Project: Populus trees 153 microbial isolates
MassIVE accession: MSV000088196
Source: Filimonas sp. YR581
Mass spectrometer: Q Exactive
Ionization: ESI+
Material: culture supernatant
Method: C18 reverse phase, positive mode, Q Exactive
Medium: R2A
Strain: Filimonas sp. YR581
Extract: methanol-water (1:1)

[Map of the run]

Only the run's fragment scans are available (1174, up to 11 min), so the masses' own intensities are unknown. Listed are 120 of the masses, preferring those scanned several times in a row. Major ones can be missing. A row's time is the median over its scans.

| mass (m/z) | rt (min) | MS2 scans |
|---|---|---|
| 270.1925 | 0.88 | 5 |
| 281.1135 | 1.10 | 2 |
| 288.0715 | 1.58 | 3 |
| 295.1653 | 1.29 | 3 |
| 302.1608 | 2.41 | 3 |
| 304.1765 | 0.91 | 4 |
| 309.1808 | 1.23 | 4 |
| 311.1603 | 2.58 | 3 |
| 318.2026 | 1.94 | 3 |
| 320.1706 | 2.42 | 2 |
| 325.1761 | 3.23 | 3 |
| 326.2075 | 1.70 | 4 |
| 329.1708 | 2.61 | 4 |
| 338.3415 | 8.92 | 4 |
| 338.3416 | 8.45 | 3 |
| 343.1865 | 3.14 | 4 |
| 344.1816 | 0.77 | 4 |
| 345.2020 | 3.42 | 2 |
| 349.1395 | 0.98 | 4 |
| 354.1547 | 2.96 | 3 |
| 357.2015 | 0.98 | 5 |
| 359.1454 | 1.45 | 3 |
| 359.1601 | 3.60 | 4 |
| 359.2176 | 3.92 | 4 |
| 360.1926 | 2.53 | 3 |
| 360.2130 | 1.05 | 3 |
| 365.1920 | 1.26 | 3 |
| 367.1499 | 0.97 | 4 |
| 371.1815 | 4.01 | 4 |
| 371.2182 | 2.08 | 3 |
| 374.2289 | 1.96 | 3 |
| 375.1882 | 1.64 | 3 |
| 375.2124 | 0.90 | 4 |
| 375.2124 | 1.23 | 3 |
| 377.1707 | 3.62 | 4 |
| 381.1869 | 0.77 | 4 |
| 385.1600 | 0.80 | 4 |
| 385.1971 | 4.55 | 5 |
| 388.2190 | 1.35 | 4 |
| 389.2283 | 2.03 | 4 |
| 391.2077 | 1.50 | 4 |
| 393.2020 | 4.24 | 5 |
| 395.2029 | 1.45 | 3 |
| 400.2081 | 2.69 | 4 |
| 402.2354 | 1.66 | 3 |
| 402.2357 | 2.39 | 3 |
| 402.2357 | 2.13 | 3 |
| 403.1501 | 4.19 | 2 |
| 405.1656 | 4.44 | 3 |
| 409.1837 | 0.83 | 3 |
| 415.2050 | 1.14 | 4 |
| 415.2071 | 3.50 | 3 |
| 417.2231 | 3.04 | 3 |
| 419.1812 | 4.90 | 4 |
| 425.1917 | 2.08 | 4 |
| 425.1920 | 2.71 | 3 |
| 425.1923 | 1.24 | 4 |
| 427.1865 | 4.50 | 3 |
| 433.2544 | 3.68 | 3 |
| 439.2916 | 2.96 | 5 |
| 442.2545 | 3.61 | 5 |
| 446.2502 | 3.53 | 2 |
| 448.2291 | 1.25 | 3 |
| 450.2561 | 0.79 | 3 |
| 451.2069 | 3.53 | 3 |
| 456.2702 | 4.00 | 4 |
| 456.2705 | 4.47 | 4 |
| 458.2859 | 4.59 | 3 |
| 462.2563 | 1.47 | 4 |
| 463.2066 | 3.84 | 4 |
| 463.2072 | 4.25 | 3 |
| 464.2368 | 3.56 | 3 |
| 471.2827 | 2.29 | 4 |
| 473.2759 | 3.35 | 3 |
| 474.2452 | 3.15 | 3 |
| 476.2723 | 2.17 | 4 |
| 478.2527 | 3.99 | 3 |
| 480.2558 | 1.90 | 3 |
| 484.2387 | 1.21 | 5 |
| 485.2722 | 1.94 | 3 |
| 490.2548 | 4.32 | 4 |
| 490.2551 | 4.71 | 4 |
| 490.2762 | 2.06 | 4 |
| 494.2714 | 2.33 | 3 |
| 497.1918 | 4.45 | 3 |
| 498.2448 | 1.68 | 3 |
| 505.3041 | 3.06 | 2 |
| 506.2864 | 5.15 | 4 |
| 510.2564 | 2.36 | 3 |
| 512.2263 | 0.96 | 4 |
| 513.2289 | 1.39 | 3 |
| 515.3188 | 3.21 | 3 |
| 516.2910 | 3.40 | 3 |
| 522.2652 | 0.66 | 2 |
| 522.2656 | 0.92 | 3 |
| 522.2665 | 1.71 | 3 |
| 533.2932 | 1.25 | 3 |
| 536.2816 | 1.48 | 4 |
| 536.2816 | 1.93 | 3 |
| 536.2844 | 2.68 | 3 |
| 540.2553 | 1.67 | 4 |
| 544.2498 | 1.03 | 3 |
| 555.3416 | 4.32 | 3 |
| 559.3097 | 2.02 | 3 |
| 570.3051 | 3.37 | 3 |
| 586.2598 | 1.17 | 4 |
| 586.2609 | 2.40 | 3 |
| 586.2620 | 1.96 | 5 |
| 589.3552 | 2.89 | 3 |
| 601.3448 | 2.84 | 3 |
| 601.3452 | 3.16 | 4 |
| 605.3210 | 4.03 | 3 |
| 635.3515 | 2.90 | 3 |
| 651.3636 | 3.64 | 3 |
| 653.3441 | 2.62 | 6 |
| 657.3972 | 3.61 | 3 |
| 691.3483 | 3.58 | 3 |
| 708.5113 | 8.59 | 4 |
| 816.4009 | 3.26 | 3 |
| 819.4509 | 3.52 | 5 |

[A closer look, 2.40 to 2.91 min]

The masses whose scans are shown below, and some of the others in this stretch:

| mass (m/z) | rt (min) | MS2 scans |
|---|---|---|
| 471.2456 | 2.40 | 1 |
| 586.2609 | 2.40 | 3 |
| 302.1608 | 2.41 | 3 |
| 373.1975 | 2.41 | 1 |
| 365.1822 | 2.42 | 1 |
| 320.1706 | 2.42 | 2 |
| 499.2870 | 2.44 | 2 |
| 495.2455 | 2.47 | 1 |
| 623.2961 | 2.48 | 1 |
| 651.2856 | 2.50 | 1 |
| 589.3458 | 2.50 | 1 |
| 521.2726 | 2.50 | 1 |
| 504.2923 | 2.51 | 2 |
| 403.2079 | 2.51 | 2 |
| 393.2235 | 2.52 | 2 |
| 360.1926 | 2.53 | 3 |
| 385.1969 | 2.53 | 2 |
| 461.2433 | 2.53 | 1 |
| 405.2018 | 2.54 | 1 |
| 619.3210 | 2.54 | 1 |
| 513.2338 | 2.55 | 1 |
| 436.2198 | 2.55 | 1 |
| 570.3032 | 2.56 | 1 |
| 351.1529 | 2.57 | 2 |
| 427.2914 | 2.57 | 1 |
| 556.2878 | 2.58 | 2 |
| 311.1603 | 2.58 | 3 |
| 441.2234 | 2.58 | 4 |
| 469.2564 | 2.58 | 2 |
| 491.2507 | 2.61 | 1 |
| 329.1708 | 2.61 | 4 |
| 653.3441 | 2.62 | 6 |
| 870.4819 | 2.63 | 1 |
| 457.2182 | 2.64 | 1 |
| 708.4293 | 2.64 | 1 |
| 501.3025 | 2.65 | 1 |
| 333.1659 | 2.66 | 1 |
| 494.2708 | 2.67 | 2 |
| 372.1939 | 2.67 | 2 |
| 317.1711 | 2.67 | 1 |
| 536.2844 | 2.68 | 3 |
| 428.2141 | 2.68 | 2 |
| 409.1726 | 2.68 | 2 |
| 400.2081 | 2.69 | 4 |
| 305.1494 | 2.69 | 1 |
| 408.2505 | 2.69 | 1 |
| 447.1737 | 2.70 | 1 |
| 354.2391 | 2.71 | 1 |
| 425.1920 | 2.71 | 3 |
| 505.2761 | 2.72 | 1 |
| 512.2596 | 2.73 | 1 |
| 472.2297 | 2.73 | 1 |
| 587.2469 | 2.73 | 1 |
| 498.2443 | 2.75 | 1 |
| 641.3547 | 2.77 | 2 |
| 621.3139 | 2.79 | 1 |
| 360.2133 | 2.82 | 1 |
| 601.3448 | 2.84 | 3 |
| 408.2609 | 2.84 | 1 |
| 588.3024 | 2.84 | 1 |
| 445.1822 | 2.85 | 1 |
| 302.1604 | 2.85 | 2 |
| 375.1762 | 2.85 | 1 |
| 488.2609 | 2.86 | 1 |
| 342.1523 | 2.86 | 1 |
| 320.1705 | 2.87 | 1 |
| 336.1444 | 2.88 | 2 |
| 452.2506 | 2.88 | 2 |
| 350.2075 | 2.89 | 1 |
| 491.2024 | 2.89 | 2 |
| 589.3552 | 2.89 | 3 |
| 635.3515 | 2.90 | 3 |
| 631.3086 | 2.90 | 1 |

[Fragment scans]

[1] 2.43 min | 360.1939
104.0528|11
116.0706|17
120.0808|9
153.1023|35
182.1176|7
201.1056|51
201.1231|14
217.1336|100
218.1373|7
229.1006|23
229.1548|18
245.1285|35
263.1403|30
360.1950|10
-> Reads as calcium adduct ion (CaC15H32N2O5+).

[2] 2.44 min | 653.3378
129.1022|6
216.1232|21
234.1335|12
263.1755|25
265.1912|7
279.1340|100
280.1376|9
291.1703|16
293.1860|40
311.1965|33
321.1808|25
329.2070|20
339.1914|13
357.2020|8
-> Likely formula C31H48N4O11 ([M+H]+, ion C31H49N4O11+).
Peaks: 216.1232 C10H18NO4+; 234.1335 C10H20NO5+; 263.1755 C15H23N2O2+; 265.1912 C15H25N2O2+; 279.1340 C14H19N2O4+; 291.1703 C16H23N2O3+; 293.1860 C16H25N2O3+; 311.1965 C16H27N2O4+; 321.1808 C17H25N2O4+; 329.2070 C16H29N2O5+; 339.1914 C17H27N2O5+; 357.2020 C17H29N2O6+

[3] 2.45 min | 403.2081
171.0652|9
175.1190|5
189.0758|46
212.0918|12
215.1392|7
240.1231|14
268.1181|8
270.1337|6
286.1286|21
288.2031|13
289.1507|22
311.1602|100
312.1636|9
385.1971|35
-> Likely formula C18H30N2O8 ([M+H]+, ion C18H31N2O8+). Class: Carboxylic acids and derivatives.
Peaks: 171.0652 C8H11O4+; 189.0758 C8H13O5+; 212.0918 C10H14NO4+; 215.1392 C10H19N2O3+; 240.1231 C12H18NO4+; 268.1181 C13H18NO5+; 270.1337 C13H20NO5+; 286.1286 C13H20NO6+; 311.1602 C15H23N2O5+ loss of C3H8O3; 385.1971 C18H29N2O7+ loss of H2O

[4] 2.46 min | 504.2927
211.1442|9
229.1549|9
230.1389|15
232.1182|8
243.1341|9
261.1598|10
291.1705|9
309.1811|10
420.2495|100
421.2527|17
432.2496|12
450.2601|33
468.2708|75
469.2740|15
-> Candidate ion formulas, none certain: C23H42N3O9+, score 0.12. Neutral losses: 2 H2O to 468.2708, 3 H2O to 450.2601.

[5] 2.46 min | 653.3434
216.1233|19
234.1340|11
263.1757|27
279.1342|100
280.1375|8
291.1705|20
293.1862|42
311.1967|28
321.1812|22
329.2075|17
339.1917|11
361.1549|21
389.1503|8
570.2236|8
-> Likely formula C31H48N4O11 ([M+H]+, ion C31H49N4O11+).
Peaks: 216.1233 C10H18NO4+; 234.1340 C10H20NO5+; 263.1757 C15H23N2O2+; 279.1342 C14H19N2O4+; 291.1705 C16H23N2O3+; 293.1862 C16H25N2O3+; 311.1967 C16H27N2O4+; 321.1812 C17H25N2O4+; 329.2075 C16H29N2O5+; 339.1917 C17H27N2O5+; 389.1503 C11H25N4O11+

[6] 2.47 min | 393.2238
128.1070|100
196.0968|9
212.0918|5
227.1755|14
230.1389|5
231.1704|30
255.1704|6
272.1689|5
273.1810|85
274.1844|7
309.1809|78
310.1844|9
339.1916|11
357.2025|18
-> Tentative composition C17H33N2O8+.
Peaks: 128.1070 C7H14NO+; 196.0968 C10H14NO3+; 212.0918 C10H14NO4+; 227.1755 C12H23N2O2+; 230.1389 C11H20NO4+; 231.1704 C11H23N2O3+; 255.1704 C13H23N2O3+; 273.1810 C13H25N2O4+; 309.1809 C16H25N2O4+; 339.1916 C17H27N2O5+ loss of 3 H2O; 357.2025 C17H29N2O6+ loss of 2 H2O

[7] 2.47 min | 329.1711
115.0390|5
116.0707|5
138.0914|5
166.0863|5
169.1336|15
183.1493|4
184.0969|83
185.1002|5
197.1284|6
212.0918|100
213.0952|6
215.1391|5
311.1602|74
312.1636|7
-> Likely formula C15H24N2O6 ([M+H]+, ion C15H25N2O6+). Class: Carboxylic acids and derivatives.
Chance of each structure for C15H24N2O6 [M+H]+: CC(C)C(NC(=O)C1CCCN1C(=O)CCCC(=O)O)C(=O)O (in silico), p=21%; not listed, p=79%
Peaks: 115.0390 C5H7O3+; 116.0707 C5H10NO2+; 138.0914 C8H12NO+; 166.0863 C9H12NO2+; 169.1336 C9H17N2O+; 183.1493 C10H19N2O+; 184.0969 C9H14NO3+; 197.1284 C10H17N2O2+; 212.0918 C10H14NO4+; 215.1391 C10H19N2O3+; 311.1602 C15H23N2O5+ loss of H2O

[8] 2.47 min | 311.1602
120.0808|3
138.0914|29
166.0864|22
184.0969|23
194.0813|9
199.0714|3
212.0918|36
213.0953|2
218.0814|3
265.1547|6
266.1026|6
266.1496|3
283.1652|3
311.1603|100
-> Comes out with scan 7, and together they fit one molecule, C15H24N2O6, as [M+H]+ there and [M+H-H2O]+ here. The ion is then C15H23N2O5+.
Peaks: 138.0914 C8H12NO+; 166.0864 C9H12NO2+; 184.0969 C9H14NO3+; 194.0813 C10H12NO3+; 199.0714 C8H11N2O4+; 212.0918 C10H14NO4+ loss of C5H9NO; 218.0814 C12H12NO3+; 265.1547 C14H21N2O3+ loss of CH2O2; 266.1026 C13H16NO5+ loss of C2H7N; 283.1652 C14H23N2O4+ loss of CO; 311.1603 C15H23N2O5+ (precursor)

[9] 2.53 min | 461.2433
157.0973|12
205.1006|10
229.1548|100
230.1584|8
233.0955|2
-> Ion formula C20H37N4O6S+; adduct and structure open.
Peaks: 157.0973 C7H13N2O2+; 229.1548 C11H21N2O3+

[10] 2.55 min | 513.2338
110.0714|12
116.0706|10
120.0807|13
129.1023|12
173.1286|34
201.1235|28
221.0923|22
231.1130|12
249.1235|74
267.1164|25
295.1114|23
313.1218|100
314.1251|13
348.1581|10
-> Tentative composition C24H34N4NaO7+. This ion alone may not settle the call.
Peaks: 110.0714 C5H8N3+; 116.0706 C5H10NO2+; 173.1286 C8H17N2O2+; 201.1235 C9H17N2O3+; 221.0923 C11H13N2O3+; 231.1130 C13H15N2O2+; 249.1235 C13H17N2O3+; 267.1164 C21H15+; 295.1114 C22H15O+; 313.1218 C22H17O2+; 348.1581 C20H23NNaO3+

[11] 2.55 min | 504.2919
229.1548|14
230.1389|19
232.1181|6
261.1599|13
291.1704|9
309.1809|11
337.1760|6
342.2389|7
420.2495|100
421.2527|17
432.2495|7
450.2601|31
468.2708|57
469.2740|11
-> Neutral losses: 2 H2O to 468.2708, 3 H2O to 450.2601.

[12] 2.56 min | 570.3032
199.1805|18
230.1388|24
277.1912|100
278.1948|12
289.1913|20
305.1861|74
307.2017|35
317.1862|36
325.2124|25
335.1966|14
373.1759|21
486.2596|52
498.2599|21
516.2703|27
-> Neutral losses: 3 H2O to 516.2703.

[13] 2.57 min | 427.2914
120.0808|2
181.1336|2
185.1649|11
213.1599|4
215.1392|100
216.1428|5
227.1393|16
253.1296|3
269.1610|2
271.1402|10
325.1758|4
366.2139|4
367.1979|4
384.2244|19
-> Likely formula C21H38N4O5 ([M+H]+, ion C21H39N4O5+). Class: Polypeptides.
Peaks: 185.1649 C10H21N2O+; 215.1392 C10H19N2O3+; 227.1393 C11H19N2O3+; 271.1402 C11H19N4O4+

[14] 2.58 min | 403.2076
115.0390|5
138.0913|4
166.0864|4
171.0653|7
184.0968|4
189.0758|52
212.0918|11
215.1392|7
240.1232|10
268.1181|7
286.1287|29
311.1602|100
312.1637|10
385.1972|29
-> Likely formula C18H30N2O8 ([M+H]+, ion C18H31N2O8+). Class: Carboxylic acids and derivatives.
Peaks: 115.0390 C5H7O3+; 166.0864 C9H12NO2+; 171.0653 C8H11O4+; 184.0968 C9H14NO3+; 189.0758 C8H13O5+; 212.0918 C10H14NO4+; 215.1392 C10H19N2O3+; 240.1232 C12H18NO4+; 268.1181 C13H18NO5+; 286.1287 C13H20NO6+; 311.1602 C15H23N2O5+ loss of C3H8O3; 385.1972 C18H29N2O7+ loss of H2O

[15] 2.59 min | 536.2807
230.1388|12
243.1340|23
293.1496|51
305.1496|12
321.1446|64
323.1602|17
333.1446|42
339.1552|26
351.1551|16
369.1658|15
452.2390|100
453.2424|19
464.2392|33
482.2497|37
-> Neutral losses: 3 H2O to 482.2497.

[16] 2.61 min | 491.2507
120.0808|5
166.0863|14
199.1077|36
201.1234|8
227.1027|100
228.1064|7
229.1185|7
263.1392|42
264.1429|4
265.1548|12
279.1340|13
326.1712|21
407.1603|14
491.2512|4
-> Likely formula C24H34N4O7 ([M+H]+, ion C24H35N4O7+).
Chance of each structure for C24H34N4O7 [M+H]+: CC(C)C(NC(=O)C(CCC(=O)O)NC(=O)C1CCCN1)C(=O)NC(Cc1ccccc1)C(=O)O (in silico), p=13%; not listed, p=87%
Peaks: 166.0863 C9H12NO2+; 199.1077 C9H15N2O3+; 201.1234 C9H17N2O3+; 227.1027 C10H15N2O4+; 229.1185 C10H17N2O4+; 263.1392 C14H19N2O3+; 265.1548 C14H21N2O3+; 279.1340 C14H19N2O4+; 326.1712 C15H24N3O5+; 491.2512 C24H35N4O7+ (precursor)

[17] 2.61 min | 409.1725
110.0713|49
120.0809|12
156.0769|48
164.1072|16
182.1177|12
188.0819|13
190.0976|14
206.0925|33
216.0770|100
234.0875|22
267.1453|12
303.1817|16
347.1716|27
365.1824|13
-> Candidate ion formulas, none certain: C18H25N4O7+, score 0.69. The first would be C18H24N4O7 as [M+H]+. Under C18H25N4O7+: assigned product ions: 365.1824 C17H25N4O5+, 347.1716 C17H23N4O4+, 303.1817 C16H23N4O2+, 267.1453 C12H19N4O3+, 234.0875 C11H12N3O3+, 216.0770 C11H10N3O2+, 206.0925 C10H12N3O2+, 190.0976 C10H12N3O+, 188.0819 C10H10N3O+, 182.1177 C10H16NO2+, 164.1072 C10H14NO+, 156.0769 C6H10N3O2+, 110.0713 C5H8N3+. Neutral losses: CO2 to 365.1824, C8H13NO5 to 206.0925.

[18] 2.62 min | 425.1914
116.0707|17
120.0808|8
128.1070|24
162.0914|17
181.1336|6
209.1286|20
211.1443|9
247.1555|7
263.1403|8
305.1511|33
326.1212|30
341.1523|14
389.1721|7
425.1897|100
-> Likely formula C20H28N2O8 ([M+H]+, ion C20H29N2O8+).
Peaks: 116.0707 C5H10NO2+; 128.1070 C7H14NO+; 162.0914 C10H12NO+; 181.1336 C10H17N2O+; 209.1286 C11H17N2O2+; 211.1443 C11H19N2O2+; 263.1403 C14H19N2O3+; 305.1511 C16H21N2O4+; 389.1721 C20H25N2O6+ loss of 2 H2O; 425.1897 C20H29N2O8+ (precursor)

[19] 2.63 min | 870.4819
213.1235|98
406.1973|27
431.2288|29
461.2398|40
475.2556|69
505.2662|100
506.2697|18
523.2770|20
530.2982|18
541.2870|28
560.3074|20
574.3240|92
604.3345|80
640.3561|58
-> No annotation.

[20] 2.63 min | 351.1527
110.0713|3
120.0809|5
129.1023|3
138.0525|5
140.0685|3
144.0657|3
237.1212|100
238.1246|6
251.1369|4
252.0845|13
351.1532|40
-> Comes out with scan 7, and together they fit one molecule, C15H24N2O6, as [M+H]+ there and [M+Na]+ here. That would make the ion C15H24N2NaO6+.
Peaks: 138.0525 C5H9NNaO2+; 237.1212 C10H18N2NaO3+; 252.0845 C10H15NNaO5+ loss of C5H9NO; 351.1532 C15H24N2NaO6+ (precursor)

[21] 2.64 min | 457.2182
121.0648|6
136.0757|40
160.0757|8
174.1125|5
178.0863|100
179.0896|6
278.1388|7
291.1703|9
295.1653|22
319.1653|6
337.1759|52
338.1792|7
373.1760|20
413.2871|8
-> Likely formula C21H32N2O9 ([M+H]+, ion C21H33N2O9+).
Peaks: 121.0648 C8H9O+; 136.0757 C8H10NO+; 160.0757 C10H10NO+; 174.1125 C8H16NO3+; 178.0863 C10H12NO2+; 278.1388 C15H20NO4+; 291.1703 C16H23N2O3+; 295.1653 C15H23N2O4+; 319.1653 C17H23N2O4+; 337.1759 C17H25N2O5+; 373.1760 C20H25N2O5+

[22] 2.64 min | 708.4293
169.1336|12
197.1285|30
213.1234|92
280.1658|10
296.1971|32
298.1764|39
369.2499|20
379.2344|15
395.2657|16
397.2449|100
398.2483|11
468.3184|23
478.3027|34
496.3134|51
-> [M+H]+ of C34H57N7O9; probably CC(C)C(NC(=O)C(NC(=O)C1CCCN1C(=O)C(N)C(C)O)C(C)C)C(=O)NC(C(=O)N1CCCC1C(=O)N1CCCC1C(=O)O)C(C)C or a near isomer.
Peaks: 169.1336 C9H17N2O+; 197.1285 C10H17N2O2+; 213.1234 C10H17N2O3+; 280.1658 C14H22N3O3+; 296.1971 C15H26N3O3+; 298.1764 C14H24N3O4+; 496.3134 C24H42N5O6+

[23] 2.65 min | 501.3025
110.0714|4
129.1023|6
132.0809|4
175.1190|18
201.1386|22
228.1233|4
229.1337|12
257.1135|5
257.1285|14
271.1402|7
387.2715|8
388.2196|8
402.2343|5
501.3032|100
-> Likely formula C22H40N6O7 ([M+H]+, ion C22H41N6O7+). This scan alone may not settle the call.
Peaks: 110.0714 C5H8N3+; 132.0809 C9H10N+; 175.1190 C6H15N4O2+; 201.1386 C13H17N2+; 228.1233 C11H18NO4+; 229.1337 C14H17N2O+; 257.1135 C11H17N2O5+; 257.1285 C15H17N2O2+; 271.1402 C11H19N4O4+; 387.2715 C17H35N6O4+; 388.2196 C16H30N5O6+; 402.2343 C17H32N5O6+ loss of C5H9NO; 501.3032 C22H41N6O7+ (precursor)

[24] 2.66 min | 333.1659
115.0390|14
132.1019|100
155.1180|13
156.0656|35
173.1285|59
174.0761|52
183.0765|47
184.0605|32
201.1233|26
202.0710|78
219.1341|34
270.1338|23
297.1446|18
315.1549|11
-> Likely formula C14H24N2O7 ([M+H]+, ion C14H25N2O7+). Class: Carboxylic acids and derivatives.
Peaks: 115.0390 C5H7O3+; 132.1019 C6H14NO2+; 155.1180 C8H15N2O+; 156.0656 C7H10NO3+; 173.1285 C8H17N2O2+; 174.0761 C7H12NO4+; 183.0765 C8H11N2O3+; 184.0605 C8H10NO4+; 201.1233 C9H17N2O3+; 202.0710 C8H12NO5+; 219.1341 C9H19N2O4+; 270.1338 C13H20NO5+ loss of CH5NO2; 297.1446 C14H21N2O5+ loss of 2 H2O; 315.1549 C14H23N2O6+ loss of H2O

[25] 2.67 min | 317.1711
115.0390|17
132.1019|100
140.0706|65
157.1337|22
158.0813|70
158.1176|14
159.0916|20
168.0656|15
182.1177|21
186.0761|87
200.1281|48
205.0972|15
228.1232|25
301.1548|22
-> Likely formula C14H24N2O6 ([M+H]+, ion C14H25N2O6+). Class: Carboxylic acids and derivatives.
Peaks: 115.0390 C5H7O3+; 132.1019 C6H14NO2+; 140.0706 C7H10NO2+; 157.1337 C8H17N2O+; 158.0813 C7H12NO3+; 158.1176 C8H16NO2+; 159.0916 C10H11N2+; 168.0656 C8H10NO3+; 182.1177 C10H16NO2+; 186.0761 C8H12NO4+; 200.1281 C10H18NO3+; 205.0972 C11H13N2O2+; 228.1232 C11H18NO4+ loss of C3H7NO2

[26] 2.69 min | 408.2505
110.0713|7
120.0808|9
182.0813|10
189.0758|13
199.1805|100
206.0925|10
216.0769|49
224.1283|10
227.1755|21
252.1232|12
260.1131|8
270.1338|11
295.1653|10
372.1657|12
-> Likely formula C21H33N3O5 ([M+H]+, ion C21H34N3O5+). This scan alone may not settle the call.
Peaks: 110.0713 C5H8N3+; 182.0813 C9H12NO3+; 189.0758 C8H13O5+; 199.1805 C11H23N2O+; 206.0925 C10H12N3O2+; 216.0769 C11H10N3O2+; 224.1283 C12H18NO3+; 227.1755 C12H23N2O2+; 252.1232 C13H18NO4+; 270.1338 C13H20NO5+; 295.1653 C15H23N2O4+

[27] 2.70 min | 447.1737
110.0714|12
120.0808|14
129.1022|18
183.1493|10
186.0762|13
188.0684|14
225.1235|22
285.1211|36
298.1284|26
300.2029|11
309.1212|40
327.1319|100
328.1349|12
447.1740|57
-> Elutes with scan 18, and the two masses fit one molecule, C20H28N2O8, as [M+H]+ there and [M+Na]+ here. So this ion is probably C20H28N2NaO8+.
Peaks: 183.1493 C10H19N2O+; 186.0762 C8H12NO4+; 188.0684 C9H11NNaO2+; 225.1235 C11H17N2O3+; 285.1211 C14H18N2NaO3+; 298.1284 C14H20NO6+; 309.1212 C16H18N2NaO3+; 327.1319 C16H20N2NaO4+; 447.1740 C20H28N2NaO8+ (precursor)

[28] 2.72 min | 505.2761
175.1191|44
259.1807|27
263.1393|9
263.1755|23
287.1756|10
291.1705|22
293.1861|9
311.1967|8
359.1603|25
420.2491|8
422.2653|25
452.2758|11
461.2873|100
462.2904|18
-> Tentative composition C24H37N6O6+. This scan alone may not settle the call.
Peaks: 175.1191 C6H15N4O2+; 259.1807 C16H23N2O+; 263.1393 C14H19N2O3+; 263.1755 C15H23N2O2+; 287.1756 C17H23N2O2+; 291.1705 C16H23N2O3+; 293.1861 C16H25N2O3+; 311.1967 C16H27N2O4+; 359.1603 C19H23N2O5+; 420.2491 C22H34N3O5+ loss of C2H3N3O; 422.2653 C22H36N3O5+ loss of C2HN3O; 452.2758 C21H36N6O5+•; 461.2873 C23H37N6O4+ loss of CO2

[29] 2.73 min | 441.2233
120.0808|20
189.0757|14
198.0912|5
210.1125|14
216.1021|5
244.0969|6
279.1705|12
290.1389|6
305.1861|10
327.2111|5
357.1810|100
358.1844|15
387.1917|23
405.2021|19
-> Tentative composition C21H33N2O8+.
Peaks: 189.0757 C8H13O5+; 198.0912 C13H12NO+; 210.1125 C11H16NO3+; 216.1021 C13H14NO2+; 279.1705 C15H23N2O3+; 290.1389 C16H20NO4+; 305.1861 C17H25N2O3+; 357.1810 C20H25N2O4+; 387.1917 C21H27N2O5+ loss of 3 H2O; 405.2021 C21H29N2O6+ loss of 2 H2O

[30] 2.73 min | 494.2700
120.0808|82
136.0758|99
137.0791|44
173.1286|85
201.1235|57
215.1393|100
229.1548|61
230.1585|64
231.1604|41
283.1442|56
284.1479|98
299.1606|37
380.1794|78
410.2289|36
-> Likely formula C21H39N3O10 ([M+H]+, ion C21H40N3O10+). This scan alone may not settle the call.
Peaks: 136.0758 C8H10NO+; 173.1286 C8H17N2O2+; 201.1235 C9H17N2O3+; 215.1393 C10H19N2O3+; 229.1548 C11H21N2O3+; 299.1606 C14H23N2O5+; 410.2289 C20H32N3O6+

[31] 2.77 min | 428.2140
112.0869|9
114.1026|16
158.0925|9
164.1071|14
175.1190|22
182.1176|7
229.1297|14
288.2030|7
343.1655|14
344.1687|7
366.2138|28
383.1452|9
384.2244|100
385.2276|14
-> Candidate ion formulas, none certain: C18H30N5O7+, score 0.21. Neutral losses: CO2 to 384.2244. Small ions: 164.1071 C10H14NO+, 158.0925 C6H12N3O2+, 114.1026 C5H12N3+, 112.0869 C5H10N3+.

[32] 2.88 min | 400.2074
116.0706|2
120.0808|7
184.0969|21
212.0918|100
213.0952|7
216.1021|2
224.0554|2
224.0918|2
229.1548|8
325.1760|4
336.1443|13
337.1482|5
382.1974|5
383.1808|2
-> Tentative composition C18H30N3O7+.
Peaks: 184.0969 C9H14NO3+; 212.0918 C10H14NO4+; 229.1548 C11H21N2O3+; 336.1443 C17H22NO6+; 382.1974 C18H28N3O6+ loss of H2O

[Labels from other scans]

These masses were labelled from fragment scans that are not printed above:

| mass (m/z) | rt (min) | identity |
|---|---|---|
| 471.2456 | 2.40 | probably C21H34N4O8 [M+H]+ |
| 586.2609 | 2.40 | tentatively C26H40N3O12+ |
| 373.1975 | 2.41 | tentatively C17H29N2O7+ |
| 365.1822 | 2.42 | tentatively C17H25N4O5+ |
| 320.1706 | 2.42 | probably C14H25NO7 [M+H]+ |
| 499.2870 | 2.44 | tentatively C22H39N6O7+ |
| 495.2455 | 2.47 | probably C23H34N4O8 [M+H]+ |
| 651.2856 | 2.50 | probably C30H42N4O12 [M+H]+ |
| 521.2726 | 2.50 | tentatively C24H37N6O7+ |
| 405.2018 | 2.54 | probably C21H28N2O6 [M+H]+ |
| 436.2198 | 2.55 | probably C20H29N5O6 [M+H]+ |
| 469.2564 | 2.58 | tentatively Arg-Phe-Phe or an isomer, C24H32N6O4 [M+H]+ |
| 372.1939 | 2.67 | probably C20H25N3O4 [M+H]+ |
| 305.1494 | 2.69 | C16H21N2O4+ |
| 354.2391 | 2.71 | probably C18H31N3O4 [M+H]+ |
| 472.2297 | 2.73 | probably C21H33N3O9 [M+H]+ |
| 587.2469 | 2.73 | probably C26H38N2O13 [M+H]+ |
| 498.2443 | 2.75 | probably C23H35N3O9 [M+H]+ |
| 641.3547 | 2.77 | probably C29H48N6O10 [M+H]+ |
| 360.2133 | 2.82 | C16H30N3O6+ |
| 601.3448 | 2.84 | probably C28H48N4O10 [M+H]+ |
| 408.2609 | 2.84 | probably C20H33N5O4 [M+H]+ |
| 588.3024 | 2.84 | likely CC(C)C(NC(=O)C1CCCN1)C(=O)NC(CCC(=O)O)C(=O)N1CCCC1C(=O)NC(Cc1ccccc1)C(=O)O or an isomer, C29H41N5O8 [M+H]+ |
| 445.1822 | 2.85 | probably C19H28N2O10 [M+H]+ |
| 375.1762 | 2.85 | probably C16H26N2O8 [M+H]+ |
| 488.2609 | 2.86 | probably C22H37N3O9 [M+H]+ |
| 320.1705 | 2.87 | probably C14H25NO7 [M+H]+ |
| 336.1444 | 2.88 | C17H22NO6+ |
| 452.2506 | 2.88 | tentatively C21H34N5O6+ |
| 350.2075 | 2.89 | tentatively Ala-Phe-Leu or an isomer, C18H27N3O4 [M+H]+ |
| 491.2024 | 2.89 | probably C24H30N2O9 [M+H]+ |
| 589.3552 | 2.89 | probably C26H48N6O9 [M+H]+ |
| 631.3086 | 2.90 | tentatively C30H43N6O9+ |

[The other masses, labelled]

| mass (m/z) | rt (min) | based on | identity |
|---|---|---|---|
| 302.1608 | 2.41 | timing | probably [M+H-H2O]+ of the molecule that gives 320.1706 (C14H25NO7) |
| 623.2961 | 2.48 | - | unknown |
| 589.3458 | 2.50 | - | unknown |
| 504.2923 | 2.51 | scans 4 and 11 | unknown |
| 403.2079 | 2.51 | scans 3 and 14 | probably C18H30N2O8 [M+H]+ |
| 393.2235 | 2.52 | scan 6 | tentatively C17H33N2O8+ |
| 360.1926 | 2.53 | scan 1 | probably a calcium adduct ion |
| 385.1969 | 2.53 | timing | probably [M+H-H2O]+ of the molecule that gives 403.2079 (C18H30N2O8) |
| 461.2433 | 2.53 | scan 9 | C20H37N4O6S+ |
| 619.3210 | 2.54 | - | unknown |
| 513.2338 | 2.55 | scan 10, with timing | probably [M+Na]+ of the molecule that gives 491.2507 (C24H34N4O7) |
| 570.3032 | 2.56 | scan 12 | unknown |
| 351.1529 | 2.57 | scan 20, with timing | probably [M+Na]+ of the molecule that gives 329.1708 (C15H24N2O6) |
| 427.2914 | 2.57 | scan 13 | probably C21H38N4O5 [M+H]+ |
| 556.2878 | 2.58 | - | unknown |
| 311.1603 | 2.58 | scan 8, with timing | probably [M+H-H2O]+ of the molecule that gives 329.1708 (C15H24N2O6) |
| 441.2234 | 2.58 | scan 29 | tentatively C21H33N2O8+ |
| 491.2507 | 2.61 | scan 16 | probably C24H34N4O7 [M+H]+ |
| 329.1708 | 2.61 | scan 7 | probably C15H24N2O6 [M+H]+ |
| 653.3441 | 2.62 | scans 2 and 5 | probably C31H48N4O11 [M+H]+ |
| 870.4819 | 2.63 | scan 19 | unknown |
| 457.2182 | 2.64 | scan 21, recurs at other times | probably C21H32N2O9 [M+H]+ (perhaps background, or a peak's tail) |
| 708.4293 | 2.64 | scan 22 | likely CC(C)C(NC(=O)C(NC(=O)C1CCCN1C(=O)C(N)C(C)O)C(C)C)C(=O)NC(C(=O)N1CCCC1C(=O)N1CCCC1C(=O)O)C(C)C or an isomer, C34H57N7O9 [M+H]+ |
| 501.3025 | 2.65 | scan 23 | probably C22H40N6O7 [M+H]+ |
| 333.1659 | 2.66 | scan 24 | probably C14H24N2O7 [M+H]+ |
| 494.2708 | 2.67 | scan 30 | probably C21H39N3O10 [M+H]+ |
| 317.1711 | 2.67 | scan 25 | probably C14H24N2O6 [M+H]+ |
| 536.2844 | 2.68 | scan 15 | unknown |
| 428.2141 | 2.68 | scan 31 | unknown |
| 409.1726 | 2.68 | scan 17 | unknown |
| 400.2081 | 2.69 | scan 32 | tentatively C18H30N3O7+ |
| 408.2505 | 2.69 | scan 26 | probably C21H33N3O5 [M+H]+ |
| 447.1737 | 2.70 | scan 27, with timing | probably [M+Na]+ of the molecule that gives 425.1920 (C20H28N2O8) |
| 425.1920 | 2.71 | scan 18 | probably C20H28N2O8 [M+H]+ |
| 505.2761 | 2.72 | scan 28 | tentatively C24H37N6O6+ |
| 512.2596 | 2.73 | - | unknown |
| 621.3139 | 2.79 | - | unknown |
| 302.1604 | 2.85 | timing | probably [M+H-H2O]+ of the molecule that gives 320.1705 (C14H25NO7) |
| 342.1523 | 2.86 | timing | probably [M+Na]+ of the molecule that gives 320.1705 (C14H25NO7) |
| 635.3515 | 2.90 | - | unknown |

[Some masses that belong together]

- At 2.42 min, 2 masses probably come from one molecule, C14H25NO7: 320.1706 [M+H]+ and 302.1608 [M+H-H2O]+.
- At 2.51 min, 2 masses probably come from one molecule, C18H30N2O8: 403.2079 [M+H]+ and 385.1969 [M+H-H2O]+.
- At 2.61 min, 2 masses probably come from one molecule, C24H34N4O7: 491.2507 [M+H]+ and 513.2338 [M+Na]+.
- At 2.61 min, 3 masses probably come from one molecule, C15H24N2O6: 329.1708 [M+H]+, 351.1529 [M+Na]+ and 311.1603 [M+H-H2O]+.
- At 2.71 min, 2 masses probably come from one molecule, C20H28N2O8: 425.1920 [M+H]+ and 447.1737 [M+Na]+.
- At 2.87 min, 3 masses probably come from one molecule, C14H25NO7: 320.1705 [M+H]+, 342.1523 [M+Na]+ and 302.1604 [M+H-H2O]+.